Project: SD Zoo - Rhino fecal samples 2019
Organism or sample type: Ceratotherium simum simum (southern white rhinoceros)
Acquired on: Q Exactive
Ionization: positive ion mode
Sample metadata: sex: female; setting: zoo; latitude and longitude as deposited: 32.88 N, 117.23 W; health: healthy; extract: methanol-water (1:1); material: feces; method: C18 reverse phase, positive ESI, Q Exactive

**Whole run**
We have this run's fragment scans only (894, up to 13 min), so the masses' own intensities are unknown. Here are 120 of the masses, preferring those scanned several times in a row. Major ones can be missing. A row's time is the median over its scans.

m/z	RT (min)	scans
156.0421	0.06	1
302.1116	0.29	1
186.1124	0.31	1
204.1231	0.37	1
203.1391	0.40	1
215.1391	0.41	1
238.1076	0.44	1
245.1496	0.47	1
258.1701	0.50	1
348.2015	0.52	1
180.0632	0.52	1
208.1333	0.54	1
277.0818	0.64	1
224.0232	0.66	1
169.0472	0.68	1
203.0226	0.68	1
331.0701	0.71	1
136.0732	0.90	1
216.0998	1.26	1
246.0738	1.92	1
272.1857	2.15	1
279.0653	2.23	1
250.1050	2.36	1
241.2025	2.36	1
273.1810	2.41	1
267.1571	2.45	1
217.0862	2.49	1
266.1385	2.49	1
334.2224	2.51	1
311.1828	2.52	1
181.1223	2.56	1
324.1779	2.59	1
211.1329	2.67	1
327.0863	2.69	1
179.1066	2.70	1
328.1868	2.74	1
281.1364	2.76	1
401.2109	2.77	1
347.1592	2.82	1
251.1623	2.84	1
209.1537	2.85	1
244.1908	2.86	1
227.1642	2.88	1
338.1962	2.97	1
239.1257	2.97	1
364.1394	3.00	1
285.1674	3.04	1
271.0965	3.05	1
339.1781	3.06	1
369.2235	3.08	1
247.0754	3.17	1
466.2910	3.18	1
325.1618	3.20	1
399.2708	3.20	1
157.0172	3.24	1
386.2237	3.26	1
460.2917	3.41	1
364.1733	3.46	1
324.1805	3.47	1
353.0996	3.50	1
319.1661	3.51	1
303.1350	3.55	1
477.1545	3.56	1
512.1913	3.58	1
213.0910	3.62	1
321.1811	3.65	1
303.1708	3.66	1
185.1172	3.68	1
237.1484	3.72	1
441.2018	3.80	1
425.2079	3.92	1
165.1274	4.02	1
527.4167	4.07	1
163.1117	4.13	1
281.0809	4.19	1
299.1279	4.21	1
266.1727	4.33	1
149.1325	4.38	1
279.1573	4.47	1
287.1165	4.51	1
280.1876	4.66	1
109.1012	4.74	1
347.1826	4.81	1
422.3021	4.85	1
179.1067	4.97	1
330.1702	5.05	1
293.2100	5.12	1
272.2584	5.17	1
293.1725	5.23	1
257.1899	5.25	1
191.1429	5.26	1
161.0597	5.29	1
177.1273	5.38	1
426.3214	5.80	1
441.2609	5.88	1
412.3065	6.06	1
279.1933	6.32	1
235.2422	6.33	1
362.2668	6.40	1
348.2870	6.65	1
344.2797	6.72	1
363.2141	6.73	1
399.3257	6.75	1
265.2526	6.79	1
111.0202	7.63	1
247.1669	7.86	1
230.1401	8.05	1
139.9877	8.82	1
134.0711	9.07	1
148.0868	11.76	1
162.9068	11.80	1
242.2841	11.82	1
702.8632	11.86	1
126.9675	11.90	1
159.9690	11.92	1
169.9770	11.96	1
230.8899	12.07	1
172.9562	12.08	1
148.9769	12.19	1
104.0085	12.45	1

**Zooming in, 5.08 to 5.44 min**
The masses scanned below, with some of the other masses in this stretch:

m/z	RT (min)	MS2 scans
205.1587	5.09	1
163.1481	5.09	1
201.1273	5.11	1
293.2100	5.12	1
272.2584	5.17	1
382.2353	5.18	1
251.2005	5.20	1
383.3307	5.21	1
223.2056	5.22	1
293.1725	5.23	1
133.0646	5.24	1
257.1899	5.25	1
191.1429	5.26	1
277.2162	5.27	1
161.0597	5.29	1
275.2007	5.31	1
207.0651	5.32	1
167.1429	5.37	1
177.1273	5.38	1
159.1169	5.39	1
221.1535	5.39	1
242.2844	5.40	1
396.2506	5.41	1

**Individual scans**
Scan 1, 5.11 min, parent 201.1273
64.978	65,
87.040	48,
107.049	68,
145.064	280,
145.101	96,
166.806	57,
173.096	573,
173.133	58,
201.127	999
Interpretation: Ion formula C14H17O+; adduct and structure open. (p = 1.00).
Possible structures for C14H18O2 [M+H-H2O]+ (probability):
  3-(4-ethoxyphenyl)cyclohex-2-en-1-ol, CCOc1ccc(C2=CC(O)CCC2)cc1, p=0.09
  cyclopenten-1-yl-(4-ethoxyphenyl)methanol, CCOc1ccc(C(O)C2=CCCC2)cc1, p=0.05
  6-(4-ethoxyphenyl)bicyclo[3.1.0]hexan-6-ol, CCOc1ccc(C2(O)C3CCCC32)cc1, p=0.03
  1-(4-ethoxyphenyl)cyclohex-2-en-1-ol, CCOc1ccc(C2(O)C=CCCC2)cc1, p=0.03
  other, p=0.80
Fragment ions:
  107.049 = C7H7O+ loss of C7H10
  145.064 = C10H9O+ loss of C4H8
  145.101 = C11H13+ loss of C3H4O
  173.096 = C12H13O+ loss of C2H4
  173.133 = C13H17+ loss of CO
  201.127 = precursor

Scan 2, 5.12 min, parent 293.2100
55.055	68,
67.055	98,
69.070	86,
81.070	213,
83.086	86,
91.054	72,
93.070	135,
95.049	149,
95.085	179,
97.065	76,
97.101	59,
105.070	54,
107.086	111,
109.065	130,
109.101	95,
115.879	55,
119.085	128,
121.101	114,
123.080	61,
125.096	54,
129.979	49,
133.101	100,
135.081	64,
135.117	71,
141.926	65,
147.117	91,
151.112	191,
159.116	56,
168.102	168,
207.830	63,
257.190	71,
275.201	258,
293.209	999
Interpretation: Losses from the precursor: 2 H2O to 257.190. By mass alone: 151.112 C10H15O+, 147.117 C11H15+, 135.117 C10H15+, 135.081 C9H11O+, 133.101 C10H13+, 125.096 C8H13O+, 123.080 C8H11O+, 121.101 C9H13+, 119.085 C9H11+, 109.101 C8H13+, 109.065 C7H9O+, 107.086 C8H11+, 105.070 C8H9+, 97.101 C7H13+, 97.065 C6H9O+, 95.085 C7H11+, 95.049 C6H7O+, 93.070 C7H9+, 91.054 C7H7+, 83.086 C6H11+, 81.070 C6H9+, 69.070 C5H9+, 67.055 C5H7+. No confident formula. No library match.

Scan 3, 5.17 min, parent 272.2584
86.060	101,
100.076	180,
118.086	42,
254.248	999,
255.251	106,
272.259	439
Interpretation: Likely formula C16H33NO2 ([M+H]+, ion C16H34NO2+). (p = 0.81).
Possible structures for C16H33NO2 [M+H]+ (probability):
  CCCCCCCCCCCCN1CCOC(O)C1 (in silico), p=0.11
  other, p=0.89
Fragment ions:
  86.060 = C4H8NO+
  100.076 = C5H10NO+
  118.086 = C5H12NO2+
  254.248 = C16H32NO+ loss of H2O
  272.259 = precursor

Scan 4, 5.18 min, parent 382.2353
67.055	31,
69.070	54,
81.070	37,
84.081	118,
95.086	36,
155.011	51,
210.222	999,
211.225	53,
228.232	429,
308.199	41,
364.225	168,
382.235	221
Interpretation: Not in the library, but it fragments like LPE O-16:1 offset by -56.0626 = -C4H8. Formula C17H36NO6P, [M+H]+. Most simply C4H8 fewer (shorter chain), position undetermined. Treat the relationship as a lead only.
Fragment ions:
  69.070 = C5H9+
  81.070 = C6H9+
  84.081 = C5H10N+
  95.086 = C7H11+
  155.011 = C3H8O5P+
  210.222 = C14H28N+
  228.232 = C14H30NO+
  308.199 = C14H31NO4P+ loss of C3H6O2
  364.225 = C17H35NO5P+ loss of H2O
  382.235 = precursor

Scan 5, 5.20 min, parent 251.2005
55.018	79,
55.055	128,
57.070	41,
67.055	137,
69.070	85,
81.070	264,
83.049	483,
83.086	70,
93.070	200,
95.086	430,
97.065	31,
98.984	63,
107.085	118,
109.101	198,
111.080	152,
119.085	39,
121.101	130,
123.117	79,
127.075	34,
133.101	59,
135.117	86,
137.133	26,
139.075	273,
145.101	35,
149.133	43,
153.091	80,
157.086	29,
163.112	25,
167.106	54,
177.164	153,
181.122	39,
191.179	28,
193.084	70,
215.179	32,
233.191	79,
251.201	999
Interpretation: Ion formula C16H27O2+; adduct and structure open. (p = 1.00).
Fragment ions:
  55.018 = C3H3O+
  55.055 = C4H7+
  57.070 = C4H9+
  67.055 = C5H7+
  69.070 = C5H9+
  81.070 = C6H9+
  83.049 = C5H7O+
  83.086 = C6H11+
  93.070 = C7H9+
  95.086 = C7H11+
  97.065 = C6H9O+
  107.085 = C8H11+
  109.101 = C8H13+
  111.080 = C7H11O+
  119.085 = C9H11+
  121.101 = C9H13+
  123.117 = C9H15+
  127.075 = C7H11O2+
  133.101 = C10H13+
  135.117 = C10H15+
  137.133 = C10H17+
  139.075 = C8H11O2+
  149.133 = C11H17+
  153.091 = C9H13O2+ loss of C7H14
  163.112 = C11H15O+ loss of C5H12O
  167.106 = C10H15O2+ loss of C6H12
  177.164 = C13H21+ loss of C3H6O2
  181.122 = C11H17O2+ loss of C5H10
  191.179 = C14H23+ loss of C2H4O2
  215.179 = C16H23+ loss of 2 H2O
  233.191 = C16H25O+ loss of H2O
  251.201 = precursor

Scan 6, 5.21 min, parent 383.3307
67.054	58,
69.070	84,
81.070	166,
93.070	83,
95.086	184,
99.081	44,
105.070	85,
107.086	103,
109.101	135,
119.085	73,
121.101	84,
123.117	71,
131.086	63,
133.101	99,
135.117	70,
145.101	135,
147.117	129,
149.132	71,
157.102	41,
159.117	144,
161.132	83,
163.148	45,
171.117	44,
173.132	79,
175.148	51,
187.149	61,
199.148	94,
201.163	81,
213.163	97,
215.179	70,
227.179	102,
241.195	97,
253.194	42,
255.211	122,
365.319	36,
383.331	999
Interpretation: Ion formula C27H43O+; adduct and structure open. (p = 1.00).
Fragment ions:
  67.054 = C5H7+
  69.070 = C5H9+
  81.070 = C6H9+
  93.070 = C7H9+
  95.086 = C7H11+
  99.081 = C6H11O+
  105.070 = C8H9+
  107.086 = C8H11+
  109.101 = C8H13+
  119.085 = C9H11+
  121.101 = C9H13+
  123.117 = C9H15+
  131.086 = C10H11+
  133.101 = C10H13+
  135.117 = C10H15+
  145.101 = C11H13+
  147.117 = C11H15+
  149.132 = C11H17+
  157.102 = C12H13+
  159.117 = C12H15+
  161.132 = C12H17+
  163.148 = C12H19+
  171.117 = C13H15+
  173.132 = C13H17+
  175.148 = C13H19+
  187.149 = C14H19+
  199.148 = C15H19+
  201.163 = C15H21+
  213.163 = C16H21+
  215.179 = C16H23+
  227.179 = C17H23+
  241.195 = C18H25+
  255.211 = C19H27+
  383.331 = precursor

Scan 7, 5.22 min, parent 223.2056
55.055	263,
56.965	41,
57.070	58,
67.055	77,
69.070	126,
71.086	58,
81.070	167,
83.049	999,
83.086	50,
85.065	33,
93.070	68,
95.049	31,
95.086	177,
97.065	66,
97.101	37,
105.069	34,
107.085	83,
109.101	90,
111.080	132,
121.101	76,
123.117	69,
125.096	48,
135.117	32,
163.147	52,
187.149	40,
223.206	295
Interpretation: Ion formula C15H27O+; adduct and structure open. (p = 1.00).
Fragment ions:
  55.055 = C4H7+
  57.070 = C4H9+
  67.055 = C5H7+
  69.070 = C5H9+
  71.086 = C5H11+
  81.070 = C6H9+
  83.049 = C5H7O+
  83.086 = C6H11+
  93.070 = C7H9+
  95.086 = C7H11+
  97.065 = C6H9O+
  107.085 = C8H11+
  109.101 = C8H13+
  111.080 = C7H11O+
  121.101 = C9H13+
  123.117 = C9H15+
  125.096 = C8H13O+ loss of C7H14
  163.147 = C12H19+ loss of C3H8O
  223.206 = precursor

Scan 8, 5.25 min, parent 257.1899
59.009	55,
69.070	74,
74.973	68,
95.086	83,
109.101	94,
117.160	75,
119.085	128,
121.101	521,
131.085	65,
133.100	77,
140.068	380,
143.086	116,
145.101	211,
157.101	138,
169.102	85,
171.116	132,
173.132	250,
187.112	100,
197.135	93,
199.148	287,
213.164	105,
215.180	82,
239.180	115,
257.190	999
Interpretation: Ion formula C18H25O+; adduct and structure open. (p = 1.00).
Possible structures for C18H26O2 [M+H-H2O]+ (probability):
  CC(=O)C=CC=C(C)C=CC1=C(C)C(O)CCC1(C)C, p=0.15
  CC(=O)C=CC=C(C)C=CC1C(C)=CC(O)CC1(C)C, p=0.11
  other, p=0.74
Fragment ions:
  69.070 = C5H9+
  95.086 = C7H11+
  109.101 = C8H13+
  119.085 = C9H11+
  121.101 = C9H13+
  131.085 = C10H11+
  133.100 = C10H13+
  143.086 = C11H11+
  145.101 = C11H13+
  157.101 = C12H13+
  169.102 = C13H13+ loss of C5H12O
  171.116 = C13H15+ loss of C5H10O
  173.132 = C13H17+ loss of C5H8O
  187.112 = C13H15O+ loss of C5H10
  199.148 = C15H19+ loss of C3H6O
  213.164 = C16H21+ loss of C2H4O
  215.180 = C16H23+ loss of C2H2O
  239.180 = C18H23+ loss of H2O
  257.190 = precursor

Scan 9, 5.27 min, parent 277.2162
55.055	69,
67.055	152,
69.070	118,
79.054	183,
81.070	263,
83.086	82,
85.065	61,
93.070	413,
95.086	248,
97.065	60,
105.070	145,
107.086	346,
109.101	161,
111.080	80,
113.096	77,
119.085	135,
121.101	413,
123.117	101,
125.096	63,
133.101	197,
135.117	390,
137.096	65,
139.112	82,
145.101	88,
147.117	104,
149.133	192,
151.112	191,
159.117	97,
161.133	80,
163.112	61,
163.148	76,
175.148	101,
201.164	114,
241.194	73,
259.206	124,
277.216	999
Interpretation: Ion formula C18H29O2+; adduct and structure open. (p = 1.00).
Fragment ions:
  55.055 = C4H7+
  67.055 = C5H7+
  69.070 = C5H9+
  79.054 = C6H7+
  81.070 = C6H9+
  83.086 = C6H11+
  85.065 = C5H9O+
  93.070 = C7H9+
  95.086 = C7H11+
  97.065 = C6H9O+
  105.070 = C8H9+
  107.086 = C8H11+
  109.101 = C8H13+
  111.080 = C7H11O+
  113.096 = C7H13O+
  119.085 = C9H11+
  121.101 = C9H13+
  123.117 = C9H15+
  125.096 = C8H13O+
  133.101 = C10H13+
  135.117 = C10H15+
  137.096 = C9H13O+
  139.112 = C9H15O+
  145.101 = C11H13+
  147.117 = C11H15+
  149.133 = C11H17+
  151.112 = C10H15O+
  159.117 = C12H15+
  161.133 = C12H17+
  163.112 = C11H15O+
  163.148 = C12H19+
  175.148 = C13H19+
  201.164 = C15H21+ loss of C3H8O2
  241.194 = C18H25+ loss of 2 H2O
  259.206 = C18H27O+ loss of H2O
  277.216 = precursor

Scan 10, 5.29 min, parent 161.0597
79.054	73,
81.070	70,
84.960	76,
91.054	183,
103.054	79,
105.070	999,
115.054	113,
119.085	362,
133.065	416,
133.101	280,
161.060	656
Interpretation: Ion formula C10H9O2+; adduct and structure open. (p = 1.00).
Possible structures (probability):
  2-Methoxycinnamic acid, COc1ccccc1C=CC(=O)O as [M+H-H2O]+, p=0.18
  6-Methylcoumarin, Cc1ccc2oc(=O)ccc2c1 as [M+H]+, p=0.03
  other, p=0.79
Fragment ions:
  79.054 = C6H7+ loss of C4H2O2
  91.054 = C7H7+ loss of C3H2O2
  103.054 = C8H7+ loss of C2H2O2
  105.070 = C8H9+ loss of C2O2
  115.054 = C9H7+ loss of CH2O2
  133.065 = C9H9O+ loss of CO
  161.060 = precursor

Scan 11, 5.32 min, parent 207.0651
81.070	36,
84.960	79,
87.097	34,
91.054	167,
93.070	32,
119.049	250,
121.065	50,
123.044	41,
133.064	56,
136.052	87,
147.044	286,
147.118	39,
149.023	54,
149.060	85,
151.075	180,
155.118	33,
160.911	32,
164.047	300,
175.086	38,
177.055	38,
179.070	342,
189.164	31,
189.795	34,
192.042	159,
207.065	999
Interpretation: Likely formula C11H10O4 ([M+H]+, ion C11H11O4+). (p = 0.93).
Fragment ions:
  91.054 = C7H7+
  93.070 = C7H9+
  119.049 = C8H7O+ loss of C3H4O3
  121.065 = C8H9O+ loss of C3H2O3
  123.044 = C7H7O2+ loss of C4H4O2
  133.064 = C9H9O+ loss of C2H2O3
  136.052 = C8H8O2+•
  147.044 = C9H7O2+ loss of C2H4O2
  149.023 = C8H5O3+ loss of C3H6O
  149.060 = C9H9O2+ loss of C2H2O2
  151.075 = C9H11O2+ loss of C2O2
  164.047 = C9H8O3+•
  177.055 = C10H9O3+ loss of CH2O
  179.070 = C10H11O3+ loss of CO
  192.042 = C10H8O4+•
  207.065 = precursor

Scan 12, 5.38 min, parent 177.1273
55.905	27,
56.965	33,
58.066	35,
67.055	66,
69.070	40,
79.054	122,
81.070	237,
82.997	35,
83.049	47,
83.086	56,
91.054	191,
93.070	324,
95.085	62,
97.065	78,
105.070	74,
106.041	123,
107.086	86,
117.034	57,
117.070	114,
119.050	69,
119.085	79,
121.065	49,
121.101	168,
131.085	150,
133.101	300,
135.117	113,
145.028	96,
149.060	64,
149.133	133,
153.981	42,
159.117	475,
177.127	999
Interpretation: Ion formula C12H17O+; adduct and structure open. (p = 1.00).
Fragment ions:
  67.055 = C5H7+
  69.070 = C5H9+
  79.054 = C6H7+ loss of C6H10O
  81.070 = C6H9+ loss of C6H8O
  83.049 = C5H7O+ loss of C7H10
  83.086 = C6H11+ loss of C6H6O
  91.054 = C7H7+ loss of C5H10O
  93.070 = C7H9+ loss of C5H8O
  95.085 = C7H11+ loss of C5H6O
  97.065 = C6H9O+ loss of C6H8
  105.070 = C8H9+ loss of C4H8O
  106.041 = C7H6O+•
  107.086 = C8H11+ loss of C4H6O
  117.070 = C9H9+ loss of C3H8O
  119.050 = C8H7O+ loss of C4H10
  119.085 = C9H11+ loss of C3H6O
  121.065 = C8H9O+ loss of C4H8
  121.101 = C9H13+ loss of C3H4O
  131.085 = C10H11+ loss of C2H6O
  133.101 = C10H13+ loss of C2H4O
  135.117 = C10H15+ loss of C2H2O
  149.133 = C11H17+ loss of CO
  159.117 = C12H15+ loss of H2O
  177.127 = precursor

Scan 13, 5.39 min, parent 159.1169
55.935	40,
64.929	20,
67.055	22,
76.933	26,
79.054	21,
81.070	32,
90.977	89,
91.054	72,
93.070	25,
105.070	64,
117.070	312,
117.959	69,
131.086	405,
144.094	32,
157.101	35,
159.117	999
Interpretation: Ion formula C12H15+; adduct and structure open. (p = 1.00).
Fragment ions:
  67.055 = C5H7+ loss of C7H8
  79.054 = C6H7+ loss of C6H8
  81.070 = C6H9+ loss of C6H6
  91.054 = C7H7+ loss of C5H8
  93.070 = C7H9+ loss of C5H6
  105.070 = C8H9+ loss of C4H6
  117.070 = C9H9+ loss of C3H6
  131.086 = C10H11+ loss of C2H4
  159.117 = precursor

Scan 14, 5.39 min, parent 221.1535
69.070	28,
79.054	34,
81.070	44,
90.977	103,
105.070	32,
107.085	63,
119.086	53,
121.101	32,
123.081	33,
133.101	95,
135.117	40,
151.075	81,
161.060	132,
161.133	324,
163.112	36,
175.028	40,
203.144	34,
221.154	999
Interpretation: Ion formula C14H21O2+; adduct and structure open. (p = 0.99).
Fragment ions:
  69.070 = C5H9+
  79.054 = C6H7+
  81.070 = C6H9+
  105.070 = C8H9+
  107.085 = C8H11+
  119.086 = C9H11+
  121.101 = C9H13+
  123.081 = C8H11O+ loss of C6H10O
  133.101 = C10H13+ loss of C4H8O2
  135.117 = C10H15+ loss of C4H6O2
  151.075 = C9H11O2+ loss of C5H10
  161.133 = C12H17+ loss of C2H4O2
  163.112 = C11H15O+ loss of C3H6O
  221.154 = precursor

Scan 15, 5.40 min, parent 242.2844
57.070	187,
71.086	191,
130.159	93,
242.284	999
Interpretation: Ion formula C16H36N+; adduct and structure open. (p = 1.00).
Fragment ions:
  57.070 = C4H9+
  71.086 = C5H11+
  130.159 = C8H20N+
  242.284 = precursor

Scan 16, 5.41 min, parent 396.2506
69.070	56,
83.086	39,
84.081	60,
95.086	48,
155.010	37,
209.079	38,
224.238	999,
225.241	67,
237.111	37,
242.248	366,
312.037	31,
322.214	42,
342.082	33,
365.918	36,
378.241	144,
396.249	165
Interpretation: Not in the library, but it fragments like LPE O-16:1 offset by -42.0470 = -C3H6. That gives C18H38NO6P ([M+H]+). Probably C3H6 fewer (shorter chain); the site is not known. The formula is firmer than the structure.
Fragment ions:
  69.070 = C5H9+
  83.086 = C6H11+
  84.081 = C5H10N+
  95.086 = C7H11+
  155.010 = C3H8O5P+
  224.238 = C15H30N+
  242.248 = C15H32NO+
  322.214 = C15H33NO4P+ loss of C3H6O2
  378.241 = C18H37NO5P+ loss of H2O
  396.249 = precursor

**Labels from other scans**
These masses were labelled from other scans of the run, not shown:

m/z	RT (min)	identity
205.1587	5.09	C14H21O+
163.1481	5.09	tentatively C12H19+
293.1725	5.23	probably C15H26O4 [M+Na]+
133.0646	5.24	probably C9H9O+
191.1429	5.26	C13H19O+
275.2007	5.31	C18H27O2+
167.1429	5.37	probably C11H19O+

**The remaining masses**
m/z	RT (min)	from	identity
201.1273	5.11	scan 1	C14H17O+
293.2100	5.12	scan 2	unknown
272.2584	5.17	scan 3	probably C16H33NO2 [M+H]+
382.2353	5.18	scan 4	probably C17H36NO6P [M+H]+
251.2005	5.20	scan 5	C16H27O2+
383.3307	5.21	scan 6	C27H43O+
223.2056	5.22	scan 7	C15H27O+
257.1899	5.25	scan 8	C18H25O+
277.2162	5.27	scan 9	C18H29O2+
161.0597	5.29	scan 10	C10H9O2+
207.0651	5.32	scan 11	probably C11H10O4 [M+H]+
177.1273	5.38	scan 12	C12H17O+
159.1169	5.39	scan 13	C12H15+
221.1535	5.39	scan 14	C14H21O2+
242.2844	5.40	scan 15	C16H36N+
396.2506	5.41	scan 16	probably C18H38NO6P [M+H]+